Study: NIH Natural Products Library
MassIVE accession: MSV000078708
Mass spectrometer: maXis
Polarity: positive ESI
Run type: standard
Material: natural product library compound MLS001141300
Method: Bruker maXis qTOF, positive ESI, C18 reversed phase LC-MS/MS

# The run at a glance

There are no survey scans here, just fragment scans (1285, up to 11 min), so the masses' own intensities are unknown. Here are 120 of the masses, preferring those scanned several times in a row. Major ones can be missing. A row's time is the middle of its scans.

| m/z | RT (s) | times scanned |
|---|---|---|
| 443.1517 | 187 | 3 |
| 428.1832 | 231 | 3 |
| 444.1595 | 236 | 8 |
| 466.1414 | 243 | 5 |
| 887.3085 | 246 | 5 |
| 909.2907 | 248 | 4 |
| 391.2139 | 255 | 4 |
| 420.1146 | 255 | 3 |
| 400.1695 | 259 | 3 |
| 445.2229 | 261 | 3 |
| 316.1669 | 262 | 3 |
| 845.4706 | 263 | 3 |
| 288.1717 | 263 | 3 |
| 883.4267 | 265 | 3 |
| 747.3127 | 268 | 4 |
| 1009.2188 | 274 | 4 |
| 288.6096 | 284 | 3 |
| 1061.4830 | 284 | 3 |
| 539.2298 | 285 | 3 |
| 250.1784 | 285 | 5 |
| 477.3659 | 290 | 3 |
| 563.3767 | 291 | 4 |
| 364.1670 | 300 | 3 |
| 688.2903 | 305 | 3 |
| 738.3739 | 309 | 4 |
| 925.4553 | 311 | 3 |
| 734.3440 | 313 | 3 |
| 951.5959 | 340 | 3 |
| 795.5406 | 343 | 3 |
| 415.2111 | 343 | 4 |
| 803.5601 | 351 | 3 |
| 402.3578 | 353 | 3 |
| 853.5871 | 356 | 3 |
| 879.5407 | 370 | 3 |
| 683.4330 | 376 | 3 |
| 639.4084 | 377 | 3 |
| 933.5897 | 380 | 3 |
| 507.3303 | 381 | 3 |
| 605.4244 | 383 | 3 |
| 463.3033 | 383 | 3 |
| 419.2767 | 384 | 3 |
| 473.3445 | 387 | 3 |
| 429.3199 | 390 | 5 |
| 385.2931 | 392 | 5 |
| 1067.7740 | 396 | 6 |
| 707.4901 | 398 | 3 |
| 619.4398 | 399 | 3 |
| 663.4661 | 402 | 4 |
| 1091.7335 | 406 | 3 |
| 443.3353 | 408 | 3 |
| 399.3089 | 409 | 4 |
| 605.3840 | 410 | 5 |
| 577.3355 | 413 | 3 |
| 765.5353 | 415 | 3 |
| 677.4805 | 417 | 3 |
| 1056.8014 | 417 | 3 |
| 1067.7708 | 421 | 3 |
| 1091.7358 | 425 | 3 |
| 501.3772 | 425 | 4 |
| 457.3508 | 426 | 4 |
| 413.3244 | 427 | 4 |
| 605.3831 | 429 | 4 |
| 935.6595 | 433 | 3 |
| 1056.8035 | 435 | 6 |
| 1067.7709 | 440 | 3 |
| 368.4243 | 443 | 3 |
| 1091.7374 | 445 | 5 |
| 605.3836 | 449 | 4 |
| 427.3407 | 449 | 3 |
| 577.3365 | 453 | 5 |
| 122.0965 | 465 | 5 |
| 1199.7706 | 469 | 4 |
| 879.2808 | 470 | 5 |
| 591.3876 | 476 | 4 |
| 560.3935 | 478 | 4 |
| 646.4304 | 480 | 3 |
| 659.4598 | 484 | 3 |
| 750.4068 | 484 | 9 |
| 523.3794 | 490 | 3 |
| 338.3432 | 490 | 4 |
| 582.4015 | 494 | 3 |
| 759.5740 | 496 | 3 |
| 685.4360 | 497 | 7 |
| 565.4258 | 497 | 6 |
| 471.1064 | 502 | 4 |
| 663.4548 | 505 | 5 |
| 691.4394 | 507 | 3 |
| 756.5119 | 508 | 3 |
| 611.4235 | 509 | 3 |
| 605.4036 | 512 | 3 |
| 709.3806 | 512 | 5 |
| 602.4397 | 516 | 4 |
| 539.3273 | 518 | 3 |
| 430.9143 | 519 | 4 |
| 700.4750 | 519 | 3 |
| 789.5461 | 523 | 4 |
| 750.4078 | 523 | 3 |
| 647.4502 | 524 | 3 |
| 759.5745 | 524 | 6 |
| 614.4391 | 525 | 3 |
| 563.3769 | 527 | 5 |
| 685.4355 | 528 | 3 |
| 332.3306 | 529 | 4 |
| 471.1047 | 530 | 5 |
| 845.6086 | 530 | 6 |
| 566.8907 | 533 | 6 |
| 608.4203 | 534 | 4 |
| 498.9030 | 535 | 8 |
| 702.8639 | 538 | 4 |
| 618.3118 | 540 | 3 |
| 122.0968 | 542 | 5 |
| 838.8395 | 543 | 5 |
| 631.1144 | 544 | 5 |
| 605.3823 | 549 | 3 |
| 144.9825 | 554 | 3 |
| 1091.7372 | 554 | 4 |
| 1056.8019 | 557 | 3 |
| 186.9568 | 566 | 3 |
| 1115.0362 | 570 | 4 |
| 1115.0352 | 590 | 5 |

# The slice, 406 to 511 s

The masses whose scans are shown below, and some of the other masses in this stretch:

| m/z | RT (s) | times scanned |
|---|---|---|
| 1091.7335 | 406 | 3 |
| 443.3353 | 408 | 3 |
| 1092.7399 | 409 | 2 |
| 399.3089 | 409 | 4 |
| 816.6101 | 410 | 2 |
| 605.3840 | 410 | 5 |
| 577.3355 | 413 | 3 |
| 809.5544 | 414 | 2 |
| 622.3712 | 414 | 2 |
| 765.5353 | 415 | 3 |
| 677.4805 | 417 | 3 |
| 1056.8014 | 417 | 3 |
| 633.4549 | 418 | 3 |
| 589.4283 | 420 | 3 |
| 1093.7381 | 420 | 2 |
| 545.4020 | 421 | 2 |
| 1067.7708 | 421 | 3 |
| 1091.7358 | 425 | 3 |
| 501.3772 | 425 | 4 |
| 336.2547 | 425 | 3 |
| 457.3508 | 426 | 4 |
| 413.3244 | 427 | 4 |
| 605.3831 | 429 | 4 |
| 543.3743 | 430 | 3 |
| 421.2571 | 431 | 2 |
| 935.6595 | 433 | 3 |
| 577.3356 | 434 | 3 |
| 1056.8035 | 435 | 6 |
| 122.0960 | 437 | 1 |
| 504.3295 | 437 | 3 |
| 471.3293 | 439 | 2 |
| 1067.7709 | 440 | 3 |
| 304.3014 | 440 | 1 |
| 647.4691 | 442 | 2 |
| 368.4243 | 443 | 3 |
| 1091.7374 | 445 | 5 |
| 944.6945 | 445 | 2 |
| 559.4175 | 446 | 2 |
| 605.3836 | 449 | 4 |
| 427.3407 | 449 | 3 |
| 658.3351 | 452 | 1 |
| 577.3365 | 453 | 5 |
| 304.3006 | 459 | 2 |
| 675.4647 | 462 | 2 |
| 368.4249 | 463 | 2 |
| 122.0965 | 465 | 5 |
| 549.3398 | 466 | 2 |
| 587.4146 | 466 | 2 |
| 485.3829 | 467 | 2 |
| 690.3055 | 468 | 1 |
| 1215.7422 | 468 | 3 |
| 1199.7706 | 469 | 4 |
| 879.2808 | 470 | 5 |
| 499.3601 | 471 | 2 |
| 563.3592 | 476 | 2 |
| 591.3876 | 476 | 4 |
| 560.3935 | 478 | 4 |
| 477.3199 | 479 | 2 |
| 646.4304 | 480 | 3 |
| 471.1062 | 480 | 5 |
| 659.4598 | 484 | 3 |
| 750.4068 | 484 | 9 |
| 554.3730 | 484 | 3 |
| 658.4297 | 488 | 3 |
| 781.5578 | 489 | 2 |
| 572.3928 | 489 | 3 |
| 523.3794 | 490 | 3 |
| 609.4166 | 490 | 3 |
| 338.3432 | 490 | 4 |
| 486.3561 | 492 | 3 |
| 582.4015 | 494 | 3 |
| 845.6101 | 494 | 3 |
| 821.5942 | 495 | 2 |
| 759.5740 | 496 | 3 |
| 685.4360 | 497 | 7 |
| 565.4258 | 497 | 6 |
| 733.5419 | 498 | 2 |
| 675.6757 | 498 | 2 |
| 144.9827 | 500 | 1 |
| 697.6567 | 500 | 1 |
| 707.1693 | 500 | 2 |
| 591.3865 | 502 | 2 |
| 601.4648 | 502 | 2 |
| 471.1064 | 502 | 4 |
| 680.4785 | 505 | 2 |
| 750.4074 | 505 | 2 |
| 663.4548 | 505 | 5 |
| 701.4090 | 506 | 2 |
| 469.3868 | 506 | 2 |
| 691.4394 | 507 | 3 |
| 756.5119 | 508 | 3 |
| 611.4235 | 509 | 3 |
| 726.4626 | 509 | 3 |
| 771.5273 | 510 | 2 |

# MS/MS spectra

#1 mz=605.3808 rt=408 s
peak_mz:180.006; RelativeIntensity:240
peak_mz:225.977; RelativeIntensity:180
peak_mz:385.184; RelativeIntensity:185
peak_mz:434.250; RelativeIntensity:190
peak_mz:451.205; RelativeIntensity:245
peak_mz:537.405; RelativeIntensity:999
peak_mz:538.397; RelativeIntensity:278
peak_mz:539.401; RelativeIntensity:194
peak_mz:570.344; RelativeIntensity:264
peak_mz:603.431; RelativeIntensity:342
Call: Mass differences fit H2O + NH3 to 570.344. Formula: undetermined. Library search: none.

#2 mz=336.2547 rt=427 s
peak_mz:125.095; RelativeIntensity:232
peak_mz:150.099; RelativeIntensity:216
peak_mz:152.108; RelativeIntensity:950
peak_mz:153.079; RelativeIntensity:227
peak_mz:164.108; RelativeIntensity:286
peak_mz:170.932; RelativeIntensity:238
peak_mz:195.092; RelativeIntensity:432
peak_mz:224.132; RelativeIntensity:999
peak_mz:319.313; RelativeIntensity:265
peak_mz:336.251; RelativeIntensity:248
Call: Tentative composition C20H34NO3+. Some main peaks are unassigned, so the spectrum may be mixed.

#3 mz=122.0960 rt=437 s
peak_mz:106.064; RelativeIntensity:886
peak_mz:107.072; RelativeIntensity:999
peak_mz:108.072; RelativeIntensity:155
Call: [M+H]+ of C8H11N; best candidate, uncertain: N,N-Dimethylaniline, CN(C)c1ccccc1.
Fragment ions: 106.064: C7H8N+ loss of CH4
Candidates for C8H11N [M+H]+, with the chance of each: N,N-Dimethylaniline, CN(C)c1ccccc1, p=0.66; other, p=0.34

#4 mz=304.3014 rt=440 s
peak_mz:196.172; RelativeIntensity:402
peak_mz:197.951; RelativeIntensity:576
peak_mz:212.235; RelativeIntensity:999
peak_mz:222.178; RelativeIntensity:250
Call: Tentative composition C21H38N+. A better scan would help confirm this. Some main peaks are unassigned, so the spectrum may be mixed.

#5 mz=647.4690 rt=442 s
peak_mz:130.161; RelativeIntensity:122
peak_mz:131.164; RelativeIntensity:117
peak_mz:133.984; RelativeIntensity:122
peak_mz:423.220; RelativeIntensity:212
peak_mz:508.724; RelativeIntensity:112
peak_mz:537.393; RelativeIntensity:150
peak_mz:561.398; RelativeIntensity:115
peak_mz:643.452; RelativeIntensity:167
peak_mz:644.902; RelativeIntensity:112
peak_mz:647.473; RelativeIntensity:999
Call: Low-mass fragments fit 130.161 C8H20N+. Formula: undetermined. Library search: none.

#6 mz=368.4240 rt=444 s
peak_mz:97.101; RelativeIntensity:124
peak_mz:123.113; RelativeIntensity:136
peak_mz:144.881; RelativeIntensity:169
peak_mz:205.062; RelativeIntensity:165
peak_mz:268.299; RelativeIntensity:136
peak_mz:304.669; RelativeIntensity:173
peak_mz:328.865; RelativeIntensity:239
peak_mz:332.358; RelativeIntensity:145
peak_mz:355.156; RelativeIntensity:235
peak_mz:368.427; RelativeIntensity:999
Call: Tentative composition C25H54N+. Some main peaks are unassigned, so the spectrum may be mixed.

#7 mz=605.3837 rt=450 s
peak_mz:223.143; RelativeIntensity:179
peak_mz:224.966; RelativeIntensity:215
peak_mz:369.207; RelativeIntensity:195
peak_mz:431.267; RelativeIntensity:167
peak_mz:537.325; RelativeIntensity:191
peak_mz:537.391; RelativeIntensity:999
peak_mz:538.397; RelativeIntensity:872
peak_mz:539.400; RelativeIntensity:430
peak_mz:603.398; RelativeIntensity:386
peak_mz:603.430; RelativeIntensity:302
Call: Mass differences fit C5H8 to 537.325. Formula: undetermined. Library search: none.

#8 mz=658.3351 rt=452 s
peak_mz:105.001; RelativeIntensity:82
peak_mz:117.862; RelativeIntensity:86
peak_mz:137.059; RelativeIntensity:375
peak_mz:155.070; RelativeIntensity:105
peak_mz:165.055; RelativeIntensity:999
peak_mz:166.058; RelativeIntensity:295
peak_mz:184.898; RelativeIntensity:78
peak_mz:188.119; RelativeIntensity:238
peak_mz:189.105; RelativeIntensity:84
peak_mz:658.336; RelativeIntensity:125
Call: Formula: undetermined. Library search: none.

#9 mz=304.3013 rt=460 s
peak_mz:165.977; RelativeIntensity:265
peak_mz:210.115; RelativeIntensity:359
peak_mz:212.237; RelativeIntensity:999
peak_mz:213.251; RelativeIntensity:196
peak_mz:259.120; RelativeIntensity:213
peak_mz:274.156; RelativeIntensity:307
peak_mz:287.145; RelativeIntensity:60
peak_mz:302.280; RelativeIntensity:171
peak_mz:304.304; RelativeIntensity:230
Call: Tentatively Benzododecinium, CCCCCCCCCCCC[N+](C)(C)Cc1ccccc1 or a related isomer (C21H38N, [M]+).

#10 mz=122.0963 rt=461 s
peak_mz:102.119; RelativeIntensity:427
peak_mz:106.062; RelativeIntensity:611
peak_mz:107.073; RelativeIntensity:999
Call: Likely formula C8H11N ([M+H]+, ion C8H12N+).

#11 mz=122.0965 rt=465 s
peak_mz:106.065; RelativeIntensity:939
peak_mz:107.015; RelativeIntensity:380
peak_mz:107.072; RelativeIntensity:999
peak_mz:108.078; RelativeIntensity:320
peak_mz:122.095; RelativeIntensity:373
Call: [M+H]+ of C8H11N; best candidate, uncertain: N,N-Dimethylaniline, CN(C)c1ccccc1.
Fragment ions: 122.095: precursor; 106.065: C7H8N+ loss of CH4
Candidates for C8H11N [M+H]+, with the chance of each: N,N-Dimethylaniline, CN(C)c1ccccc1, p=0.63; other, p=0.37

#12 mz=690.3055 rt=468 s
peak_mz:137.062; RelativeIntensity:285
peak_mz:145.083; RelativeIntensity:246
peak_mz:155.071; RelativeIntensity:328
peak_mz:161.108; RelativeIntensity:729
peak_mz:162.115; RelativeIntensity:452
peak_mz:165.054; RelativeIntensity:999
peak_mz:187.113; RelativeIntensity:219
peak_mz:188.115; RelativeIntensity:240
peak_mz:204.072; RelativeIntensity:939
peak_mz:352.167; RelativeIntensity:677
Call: Formula: undetermined. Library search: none.

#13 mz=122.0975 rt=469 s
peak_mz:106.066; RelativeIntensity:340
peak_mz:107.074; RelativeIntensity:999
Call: Likely formula C8H11N ([M+H]+, ion C8H12N+). A better scan would help confirm this.
Fragment ions: 106.066: C7H8N+ loss of CH4
Candidates for C8H11N [M+H]+, with the chance of each: N,N-Dimethylaniline, CN(C)c1ccccc1, p=0.14; 3,5-Xylidine, Cc1cc(C)cc(N)c1, p=0.08; 2,4-Dimethylaniline, Cc1ccc(N)c(C)c1, p=0.07; 2,4,6-Trimethylpyridine, Cc1cc(C)nc(C)c1, p=0.07; other, p=0.64

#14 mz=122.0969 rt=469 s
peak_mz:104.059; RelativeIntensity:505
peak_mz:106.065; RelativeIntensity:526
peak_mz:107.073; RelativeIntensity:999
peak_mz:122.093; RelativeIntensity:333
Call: Likely formula C8H11N ([M+H]+, ion C8H12N+).
Fragment ions: 106.065: C7H8N+ loss of CH4
Candidates for C8H11N [M+H]+, with the chance of each: N,N-Dimethylaniline, CN(C)c1ccccc1, p=0.08; 3,5-Xylidine, Cc1cc(C)cc(N)c1, p=0.08; 2,4-Dimethylaniline, Cc1ccc(N)c(C)c1, p=0.08; 2,4,6-Trimethylpyridine, Cc1cc(C)nc(C)c1, p=0.07; other, p=0.69

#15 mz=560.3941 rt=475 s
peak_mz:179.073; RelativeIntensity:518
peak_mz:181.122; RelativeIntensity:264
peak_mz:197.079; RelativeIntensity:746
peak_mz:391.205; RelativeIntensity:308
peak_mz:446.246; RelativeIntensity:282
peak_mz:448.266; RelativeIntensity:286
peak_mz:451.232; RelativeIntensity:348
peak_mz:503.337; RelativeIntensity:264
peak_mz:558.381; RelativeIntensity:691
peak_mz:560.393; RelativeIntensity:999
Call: Tentative composition C31H55NNaO6+. A better scan would help confirm this.

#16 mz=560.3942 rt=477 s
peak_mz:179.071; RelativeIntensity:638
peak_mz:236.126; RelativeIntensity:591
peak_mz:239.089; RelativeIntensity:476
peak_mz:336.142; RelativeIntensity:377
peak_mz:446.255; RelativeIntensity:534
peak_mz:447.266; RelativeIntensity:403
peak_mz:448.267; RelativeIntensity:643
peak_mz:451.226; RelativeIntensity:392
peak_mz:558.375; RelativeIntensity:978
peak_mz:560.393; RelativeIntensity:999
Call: Tentative composition C31H55NNaO6+. A better scan would help confirm this.

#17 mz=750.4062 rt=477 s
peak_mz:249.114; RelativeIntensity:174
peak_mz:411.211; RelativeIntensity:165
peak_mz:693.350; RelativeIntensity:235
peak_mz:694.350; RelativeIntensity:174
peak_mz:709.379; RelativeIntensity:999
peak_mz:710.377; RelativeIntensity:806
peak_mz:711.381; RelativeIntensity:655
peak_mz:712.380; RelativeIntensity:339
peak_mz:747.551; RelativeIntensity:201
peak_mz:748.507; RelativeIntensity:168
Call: Mass differences fit C4H8 to 694.350. Ranked ion formulas (unconfirmed): C39H60NO13+, score 0.15. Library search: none.

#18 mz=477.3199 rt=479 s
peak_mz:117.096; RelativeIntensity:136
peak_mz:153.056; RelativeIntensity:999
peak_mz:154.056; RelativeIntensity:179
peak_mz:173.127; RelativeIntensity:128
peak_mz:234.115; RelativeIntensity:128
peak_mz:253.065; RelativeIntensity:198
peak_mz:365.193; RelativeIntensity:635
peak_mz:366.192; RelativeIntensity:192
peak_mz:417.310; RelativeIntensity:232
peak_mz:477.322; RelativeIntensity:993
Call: Tentative composition C26H46NaO6+. A better scan would help confirm this.

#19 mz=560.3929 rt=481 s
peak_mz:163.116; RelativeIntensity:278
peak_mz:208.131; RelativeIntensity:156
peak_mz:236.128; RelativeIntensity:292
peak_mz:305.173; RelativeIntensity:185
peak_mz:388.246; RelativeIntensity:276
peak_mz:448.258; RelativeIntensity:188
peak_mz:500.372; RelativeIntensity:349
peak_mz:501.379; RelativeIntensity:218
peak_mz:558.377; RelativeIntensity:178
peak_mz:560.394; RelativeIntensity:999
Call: Likely formula C31H55NO6 ([M+Na]+, ion C31H55NNaO6+). A better scan would help confirm this.
Fragment ions: 560.394: precursor; 500.372: C29H51NNaO4+ loss of C2H4O2; 388.246: C21H35NNaO4+ loss of C10H20O2; 208.131: C10H19NNaO2+

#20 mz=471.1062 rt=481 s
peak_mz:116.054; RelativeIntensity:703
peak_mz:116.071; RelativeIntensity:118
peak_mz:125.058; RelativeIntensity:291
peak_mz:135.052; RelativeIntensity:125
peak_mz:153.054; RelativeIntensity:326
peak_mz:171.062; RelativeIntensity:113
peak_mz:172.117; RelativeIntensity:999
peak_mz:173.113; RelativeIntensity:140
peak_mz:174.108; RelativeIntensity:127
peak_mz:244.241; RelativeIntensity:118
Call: Low-mass fragments fit 116.071 C5H10NO2+. Ranked ion formulas (unconfirmed): C19H23N2O10S+, score 0.17. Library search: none.

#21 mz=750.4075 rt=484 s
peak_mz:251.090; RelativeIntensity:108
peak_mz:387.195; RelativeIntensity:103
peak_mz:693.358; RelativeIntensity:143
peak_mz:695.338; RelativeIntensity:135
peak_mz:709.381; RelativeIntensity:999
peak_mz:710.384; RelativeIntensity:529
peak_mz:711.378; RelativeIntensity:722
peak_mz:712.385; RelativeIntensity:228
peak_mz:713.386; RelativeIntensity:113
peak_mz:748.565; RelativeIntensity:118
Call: Ranked ion formulas (unconfirmed): C39H60NO13+, score 0.12. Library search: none.

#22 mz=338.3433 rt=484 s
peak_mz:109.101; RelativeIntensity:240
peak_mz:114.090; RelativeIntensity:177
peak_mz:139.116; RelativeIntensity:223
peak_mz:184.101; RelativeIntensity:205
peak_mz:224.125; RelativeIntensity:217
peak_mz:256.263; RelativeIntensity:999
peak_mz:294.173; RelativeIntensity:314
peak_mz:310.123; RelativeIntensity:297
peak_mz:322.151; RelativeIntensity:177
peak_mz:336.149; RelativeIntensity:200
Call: Tentative composition C22H44NO+. A better scan would help confirm this. Some main peaks are unassigned, so the spectrum may be mixed.

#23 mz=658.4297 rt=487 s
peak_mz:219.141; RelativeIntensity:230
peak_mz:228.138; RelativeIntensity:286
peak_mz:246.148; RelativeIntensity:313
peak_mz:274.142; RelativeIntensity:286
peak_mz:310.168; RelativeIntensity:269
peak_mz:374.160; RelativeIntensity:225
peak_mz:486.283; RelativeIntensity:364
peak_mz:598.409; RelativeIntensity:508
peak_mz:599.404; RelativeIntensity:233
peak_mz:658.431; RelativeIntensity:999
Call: Mass differences fit C2H4O2 to 598.409. Formula: undetermined. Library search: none.

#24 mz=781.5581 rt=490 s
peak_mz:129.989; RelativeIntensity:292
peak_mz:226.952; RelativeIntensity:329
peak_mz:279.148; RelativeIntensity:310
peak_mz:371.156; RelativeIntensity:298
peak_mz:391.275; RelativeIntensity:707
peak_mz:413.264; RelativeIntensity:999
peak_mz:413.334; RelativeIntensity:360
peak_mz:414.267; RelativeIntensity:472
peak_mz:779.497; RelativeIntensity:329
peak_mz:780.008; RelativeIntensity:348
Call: Tentative composition C48H77O8+. This ion alone may not settle the call. Some main peaks are unassigned, so the spectrum may be mixed.

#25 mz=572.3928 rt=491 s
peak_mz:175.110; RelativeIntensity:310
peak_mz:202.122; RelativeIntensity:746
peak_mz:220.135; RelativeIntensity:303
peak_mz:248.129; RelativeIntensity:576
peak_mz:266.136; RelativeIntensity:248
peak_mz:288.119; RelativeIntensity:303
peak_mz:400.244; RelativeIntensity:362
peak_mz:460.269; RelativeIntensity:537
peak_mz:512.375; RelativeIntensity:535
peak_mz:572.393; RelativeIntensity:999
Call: Mass differences fit C2H4O2 to 512.375. Formula: undetermined. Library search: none.

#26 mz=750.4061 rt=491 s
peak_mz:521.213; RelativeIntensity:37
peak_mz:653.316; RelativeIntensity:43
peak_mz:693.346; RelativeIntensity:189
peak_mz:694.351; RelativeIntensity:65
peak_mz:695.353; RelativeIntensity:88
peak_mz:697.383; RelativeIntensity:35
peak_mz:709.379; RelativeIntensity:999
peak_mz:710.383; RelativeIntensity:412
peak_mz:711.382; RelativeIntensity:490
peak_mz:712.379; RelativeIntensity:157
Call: Ranked ion formulas (unconfirmed): C39H60NO13+, score 0.09. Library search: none.

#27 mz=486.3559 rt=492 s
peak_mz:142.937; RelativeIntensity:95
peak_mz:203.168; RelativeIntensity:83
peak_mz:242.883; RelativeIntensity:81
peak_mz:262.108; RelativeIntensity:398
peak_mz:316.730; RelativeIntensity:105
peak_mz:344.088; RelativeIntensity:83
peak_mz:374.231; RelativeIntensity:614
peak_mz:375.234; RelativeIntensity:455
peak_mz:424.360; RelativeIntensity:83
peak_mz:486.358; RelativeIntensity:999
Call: Ranked ion formulas (unconfirmed): C30H48NO4+, score 0.12. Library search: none.

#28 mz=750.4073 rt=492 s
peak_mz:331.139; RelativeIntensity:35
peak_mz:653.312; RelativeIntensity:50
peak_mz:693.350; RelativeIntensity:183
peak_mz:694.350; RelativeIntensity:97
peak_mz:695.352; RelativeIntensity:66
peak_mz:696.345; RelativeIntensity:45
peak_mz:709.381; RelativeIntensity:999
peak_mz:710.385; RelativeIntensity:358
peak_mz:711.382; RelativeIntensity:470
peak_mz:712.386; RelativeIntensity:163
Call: Ranked ion formulas (unconfirmed): C39H60NO13+, score 0.14. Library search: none.

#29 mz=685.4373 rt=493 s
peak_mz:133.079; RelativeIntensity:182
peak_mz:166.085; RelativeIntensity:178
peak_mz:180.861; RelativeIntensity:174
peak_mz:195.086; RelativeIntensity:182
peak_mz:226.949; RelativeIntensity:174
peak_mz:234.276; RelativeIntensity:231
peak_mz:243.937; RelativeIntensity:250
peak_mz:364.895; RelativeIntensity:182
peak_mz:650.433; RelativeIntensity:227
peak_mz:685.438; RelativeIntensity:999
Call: Tentative composition C42H63NaO4P+. This ion alone may not settle the call.

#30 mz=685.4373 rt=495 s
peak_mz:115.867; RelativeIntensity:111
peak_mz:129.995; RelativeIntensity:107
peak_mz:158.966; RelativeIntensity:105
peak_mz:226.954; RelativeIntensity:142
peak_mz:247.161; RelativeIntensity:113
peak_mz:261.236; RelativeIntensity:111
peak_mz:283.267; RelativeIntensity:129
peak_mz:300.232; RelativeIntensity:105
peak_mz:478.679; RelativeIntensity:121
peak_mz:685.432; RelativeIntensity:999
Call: Tentative composition C42H63NaO4P+. This ion alone may not settle the call.

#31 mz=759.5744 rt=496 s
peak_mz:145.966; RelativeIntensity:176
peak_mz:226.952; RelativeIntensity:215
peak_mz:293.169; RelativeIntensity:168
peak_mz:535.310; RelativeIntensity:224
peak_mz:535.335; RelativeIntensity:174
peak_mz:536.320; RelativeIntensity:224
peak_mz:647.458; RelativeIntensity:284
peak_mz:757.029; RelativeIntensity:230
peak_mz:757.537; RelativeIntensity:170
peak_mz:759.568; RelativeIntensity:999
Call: Tentative composition C44H80NaO8+. A better scan would help confirm this. Some main peaks are unassigned, so the spectrum may be mixed.

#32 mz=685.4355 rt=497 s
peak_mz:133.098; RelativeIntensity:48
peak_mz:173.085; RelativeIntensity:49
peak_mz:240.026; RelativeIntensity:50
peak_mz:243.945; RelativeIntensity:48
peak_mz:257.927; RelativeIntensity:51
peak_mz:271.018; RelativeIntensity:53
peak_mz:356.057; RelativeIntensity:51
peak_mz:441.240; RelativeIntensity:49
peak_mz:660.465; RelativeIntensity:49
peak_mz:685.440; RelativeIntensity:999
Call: Tentative composition C42H63NaO4P+. This ion alone may not settle the call.

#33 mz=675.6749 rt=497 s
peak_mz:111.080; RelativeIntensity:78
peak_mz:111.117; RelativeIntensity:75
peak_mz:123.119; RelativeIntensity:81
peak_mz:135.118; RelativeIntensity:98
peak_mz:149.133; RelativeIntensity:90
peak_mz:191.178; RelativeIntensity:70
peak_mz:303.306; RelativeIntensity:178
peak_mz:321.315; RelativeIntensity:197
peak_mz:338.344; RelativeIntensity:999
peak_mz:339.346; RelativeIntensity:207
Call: Ion formula C44H87N2O2+; adduct and structure open. Class: Fatty Acyls.
Fragment ions: 338.344: C22H44NO+; 321.315: C22H41O+; 303.306: C22H39+; 191.178: C9H23N2O2+; 149.133: C11H17+; 135.118: C10H15+; 123.119: C9H15+; 111.117: C8H15+; 111.080: C7H11O+

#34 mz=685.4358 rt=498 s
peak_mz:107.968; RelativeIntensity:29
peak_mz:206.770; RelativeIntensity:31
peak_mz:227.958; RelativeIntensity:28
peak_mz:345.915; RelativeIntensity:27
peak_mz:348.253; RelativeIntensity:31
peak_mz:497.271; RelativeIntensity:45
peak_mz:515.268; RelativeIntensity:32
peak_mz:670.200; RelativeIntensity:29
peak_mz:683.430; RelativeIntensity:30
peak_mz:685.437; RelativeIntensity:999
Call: Ion formula C42H63NaO4P+; adduct and structure open. This ion alone may not settle the call.

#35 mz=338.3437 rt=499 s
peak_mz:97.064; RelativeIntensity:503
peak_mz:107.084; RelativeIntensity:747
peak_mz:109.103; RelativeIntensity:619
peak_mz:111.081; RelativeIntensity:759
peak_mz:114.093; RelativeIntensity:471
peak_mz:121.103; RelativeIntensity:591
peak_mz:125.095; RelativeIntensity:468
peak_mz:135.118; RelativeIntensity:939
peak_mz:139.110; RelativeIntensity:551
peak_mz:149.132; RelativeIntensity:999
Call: Tentative composition C22H44NO+. May be an in-source fragment.
Fragment ions: 149.132: C11H17+; 135.118: C10H15+; 125.095: C8H13O+; 121.103: C9H13+; 114.093: C6H12NO+; 111.081: C7H11O+; 109.103: C8H13+; 107.084: C8H11+; 97.064: C6H9O+

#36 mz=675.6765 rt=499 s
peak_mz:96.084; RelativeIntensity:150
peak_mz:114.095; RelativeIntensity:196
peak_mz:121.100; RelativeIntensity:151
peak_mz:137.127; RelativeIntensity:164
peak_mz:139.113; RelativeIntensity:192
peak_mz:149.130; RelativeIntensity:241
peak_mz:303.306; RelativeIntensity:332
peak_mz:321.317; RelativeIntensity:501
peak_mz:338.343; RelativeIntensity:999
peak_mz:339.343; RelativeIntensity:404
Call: Ion formula C44H87N2O2+; adduct and structure open.
Fragment ions: 338.343: C22H44NO+; 321.317: C22H41O+; 303.306: C22H39+; 149.130: C6H17N2O2+; 139.113: C9H15O+; 121.100: C9H13+

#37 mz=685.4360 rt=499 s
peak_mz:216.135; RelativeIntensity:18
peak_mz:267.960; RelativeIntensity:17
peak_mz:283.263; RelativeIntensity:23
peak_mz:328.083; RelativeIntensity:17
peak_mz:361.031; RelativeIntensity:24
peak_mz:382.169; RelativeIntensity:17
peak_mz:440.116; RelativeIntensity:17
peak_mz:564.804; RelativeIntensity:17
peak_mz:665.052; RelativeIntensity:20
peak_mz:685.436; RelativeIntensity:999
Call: Tentative composition C42H63NaO4P+. This ion alone may not settle the call.

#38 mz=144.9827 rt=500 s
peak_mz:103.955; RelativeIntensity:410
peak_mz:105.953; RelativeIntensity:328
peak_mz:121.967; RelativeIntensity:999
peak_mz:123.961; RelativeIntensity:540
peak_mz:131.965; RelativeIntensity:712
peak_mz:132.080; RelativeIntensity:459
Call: Tentative composition C5H2N2NaS+. A better scan would help confirm this. Some main peaks are unassigned, so the spectrum may be mixed.

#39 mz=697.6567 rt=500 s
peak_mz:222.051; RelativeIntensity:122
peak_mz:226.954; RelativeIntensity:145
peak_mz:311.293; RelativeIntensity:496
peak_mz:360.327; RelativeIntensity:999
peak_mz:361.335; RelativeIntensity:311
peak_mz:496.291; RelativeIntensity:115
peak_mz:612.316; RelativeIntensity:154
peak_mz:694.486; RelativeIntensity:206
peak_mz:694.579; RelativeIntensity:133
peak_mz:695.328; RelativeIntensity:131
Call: Ion formula C44H86N2NaO2+; adduct and structure open. This ion alone may not settle the call.
Fragment ions: 311.293: C20H39O2+

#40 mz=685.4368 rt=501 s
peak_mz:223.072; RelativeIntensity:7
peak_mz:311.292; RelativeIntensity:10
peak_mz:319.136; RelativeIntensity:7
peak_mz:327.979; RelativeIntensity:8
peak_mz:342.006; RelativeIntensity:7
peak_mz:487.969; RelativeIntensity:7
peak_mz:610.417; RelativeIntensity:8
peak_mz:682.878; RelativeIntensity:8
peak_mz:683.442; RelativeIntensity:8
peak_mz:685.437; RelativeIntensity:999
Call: Tentative composition C42H63NaO4P+. This ion alone may not settle the call.

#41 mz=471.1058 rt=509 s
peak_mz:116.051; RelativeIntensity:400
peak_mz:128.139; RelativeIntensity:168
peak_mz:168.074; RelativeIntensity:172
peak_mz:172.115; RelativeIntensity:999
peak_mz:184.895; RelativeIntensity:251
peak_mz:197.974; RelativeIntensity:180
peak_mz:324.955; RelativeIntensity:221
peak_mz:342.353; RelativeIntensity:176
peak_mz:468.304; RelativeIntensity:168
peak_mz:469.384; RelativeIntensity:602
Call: Formula: undetermined. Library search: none.

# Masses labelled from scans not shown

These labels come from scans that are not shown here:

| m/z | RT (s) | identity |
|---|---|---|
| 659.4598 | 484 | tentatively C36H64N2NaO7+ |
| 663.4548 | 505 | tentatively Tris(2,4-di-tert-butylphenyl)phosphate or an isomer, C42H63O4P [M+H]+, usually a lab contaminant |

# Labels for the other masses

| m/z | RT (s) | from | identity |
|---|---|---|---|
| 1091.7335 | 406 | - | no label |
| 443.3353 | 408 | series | probably a PEG-type polymer or detergent, one of a series with steps of C2H4O |
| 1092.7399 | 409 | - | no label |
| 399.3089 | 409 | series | probably a PEG-type polymer or detergent, one of a series with steps of C2H4O |
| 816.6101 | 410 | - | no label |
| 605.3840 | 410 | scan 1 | no label |
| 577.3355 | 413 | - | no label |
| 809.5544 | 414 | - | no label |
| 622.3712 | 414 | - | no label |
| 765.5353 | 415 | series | probably a PEG-type polymer or detergent, one of a series with steps of C2H4O |
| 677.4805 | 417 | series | probably a PEG-type polymer or detergent, one of a series with steps of C2H4O |
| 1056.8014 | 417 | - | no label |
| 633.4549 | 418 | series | probably a PEG-type polymer or detergent, one of a series with steps of C2H4O |
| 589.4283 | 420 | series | probably a PEG-type polymer or detergent, one of a series with steps of C2H4O |
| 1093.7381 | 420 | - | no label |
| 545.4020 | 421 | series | probably a PEG-type polymer or detergent, one of a series with steps of C2H4O |
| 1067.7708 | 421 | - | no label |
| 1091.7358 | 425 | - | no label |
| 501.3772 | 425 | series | probably a PEG-type polymer or detergent, one of a series with steps of C2H4O |
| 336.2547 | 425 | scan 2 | tentatively C20H34NO3+ (the spectrum may be mixed) |
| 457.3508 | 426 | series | probably a PEG-type polymer or detergent, one of a series with steps of C2H4O |
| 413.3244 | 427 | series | probably a PEG-type polymer or detergent, one of a series with steps of C2H4O |
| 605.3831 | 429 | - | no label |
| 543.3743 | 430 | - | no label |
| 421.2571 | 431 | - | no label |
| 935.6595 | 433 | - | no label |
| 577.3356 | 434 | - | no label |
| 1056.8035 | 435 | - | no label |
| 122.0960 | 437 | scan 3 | tentatively N,N-Dimethylaniline, C8H11N [M+H]+, usually a lab contaminant |
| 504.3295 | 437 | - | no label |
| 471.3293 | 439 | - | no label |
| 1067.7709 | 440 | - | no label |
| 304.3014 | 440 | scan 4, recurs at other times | tentatively C21H38N+ (the spectrum may be mixed) (perhaps background, or a peak's tail) |
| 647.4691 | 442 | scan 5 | no label |
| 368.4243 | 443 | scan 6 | tentatively C25H54N+ (the spectrum may be mixed) |
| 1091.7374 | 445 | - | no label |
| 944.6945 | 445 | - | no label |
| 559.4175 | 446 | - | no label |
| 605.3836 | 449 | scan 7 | no label |
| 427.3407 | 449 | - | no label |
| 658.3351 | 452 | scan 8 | no label |
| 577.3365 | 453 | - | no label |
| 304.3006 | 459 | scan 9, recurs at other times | tentatively Benzododecinium or an isomer, C21H38N [M]+, usually a lab contaminant (perhaps background, or a peak's tail) |
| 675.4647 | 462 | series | probably a PEG-type polymer or detergent, one of a series with steps of C2H4O |
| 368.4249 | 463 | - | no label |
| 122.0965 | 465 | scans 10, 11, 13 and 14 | tentatively N,N-Dimethylaniline, C8H11N [M+H]+, usually a lab contaminant |
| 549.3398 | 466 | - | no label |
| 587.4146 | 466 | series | probably a PEG-type polymer or detergent, one of a series with steps of C2H4O |
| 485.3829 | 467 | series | probably a PEG-type polymer or detergent, one of a series with steps of C2H4O |
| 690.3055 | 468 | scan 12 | no label |
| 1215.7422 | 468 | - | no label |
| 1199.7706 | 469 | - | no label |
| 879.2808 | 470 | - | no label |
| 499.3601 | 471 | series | probably a PEG-type polymer or detergent, one of a series with steps of C2H4O |
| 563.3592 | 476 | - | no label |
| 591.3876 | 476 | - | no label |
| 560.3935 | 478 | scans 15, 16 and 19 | probably C31H55NO6 [M+Na]+ |
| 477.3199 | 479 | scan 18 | tentatively C26H46NaO6+ |
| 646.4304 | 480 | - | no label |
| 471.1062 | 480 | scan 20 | no label |
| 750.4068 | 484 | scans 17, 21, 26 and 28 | no label |
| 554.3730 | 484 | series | probably a PEG-type polymer or detergent, one of a series with steps of C2H4O |
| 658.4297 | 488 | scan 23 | no label |
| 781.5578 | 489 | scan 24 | tentatively C48H77O8+ (the spectrum may be mixed) |
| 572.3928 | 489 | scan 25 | no label |
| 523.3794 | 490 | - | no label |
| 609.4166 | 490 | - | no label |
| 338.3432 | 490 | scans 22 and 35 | tentatively C22H44NO+ (the spectrum may be mixed) |
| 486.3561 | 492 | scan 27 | no label |
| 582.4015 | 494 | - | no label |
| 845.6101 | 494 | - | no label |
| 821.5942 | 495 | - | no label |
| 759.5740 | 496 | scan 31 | tentatively C44H80NaO8+ (the spectrum may be mixed) |
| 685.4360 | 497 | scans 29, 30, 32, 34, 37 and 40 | tentatively C42H63NaO4P+ |
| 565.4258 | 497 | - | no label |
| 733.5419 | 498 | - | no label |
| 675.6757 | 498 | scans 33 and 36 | C44H87N2O2+ |
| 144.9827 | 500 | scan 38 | tentatively C5H2N2NaS+ (the spectrum may be mixed) |
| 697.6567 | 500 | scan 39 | probably C44H86N2NaO2+ |
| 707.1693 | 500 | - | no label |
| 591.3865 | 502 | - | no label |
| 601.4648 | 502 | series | probably a PEG-type polymer or detergent, one of a series with steps of C2H4O |
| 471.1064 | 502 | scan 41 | no label |
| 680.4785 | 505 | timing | probably [M+NH4]+ of the molecule that gives 663.4548 (tentatively Tris(2,4-di-tert-butylphenyl)phosphate or an isomer), usually a lab contaminant |
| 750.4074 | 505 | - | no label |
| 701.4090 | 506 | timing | probably [M+K]+ of the molecule that gives 663.4548 (tentatively Tris(2,4-di-tert-butylphenyl)phosphate or an isomer), usually a lab contaminant |
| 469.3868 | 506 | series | probably a PEG-type polymer or detergent, one of a series with steps of C2H4O |
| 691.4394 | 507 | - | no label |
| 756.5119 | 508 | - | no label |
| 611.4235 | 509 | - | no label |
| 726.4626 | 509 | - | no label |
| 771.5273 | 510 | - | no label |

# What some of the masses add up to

- At 505 s, 3 masses probably come from one molecule, tentatively Tris(2,4-di-tert-butylphenyl)phosphate or an isomer (C42H63O4P), usually a lab contaminant: 663.4548 [M+H]+, 680.4785 [M+NH4]+ and 701.4090 [M+K]+.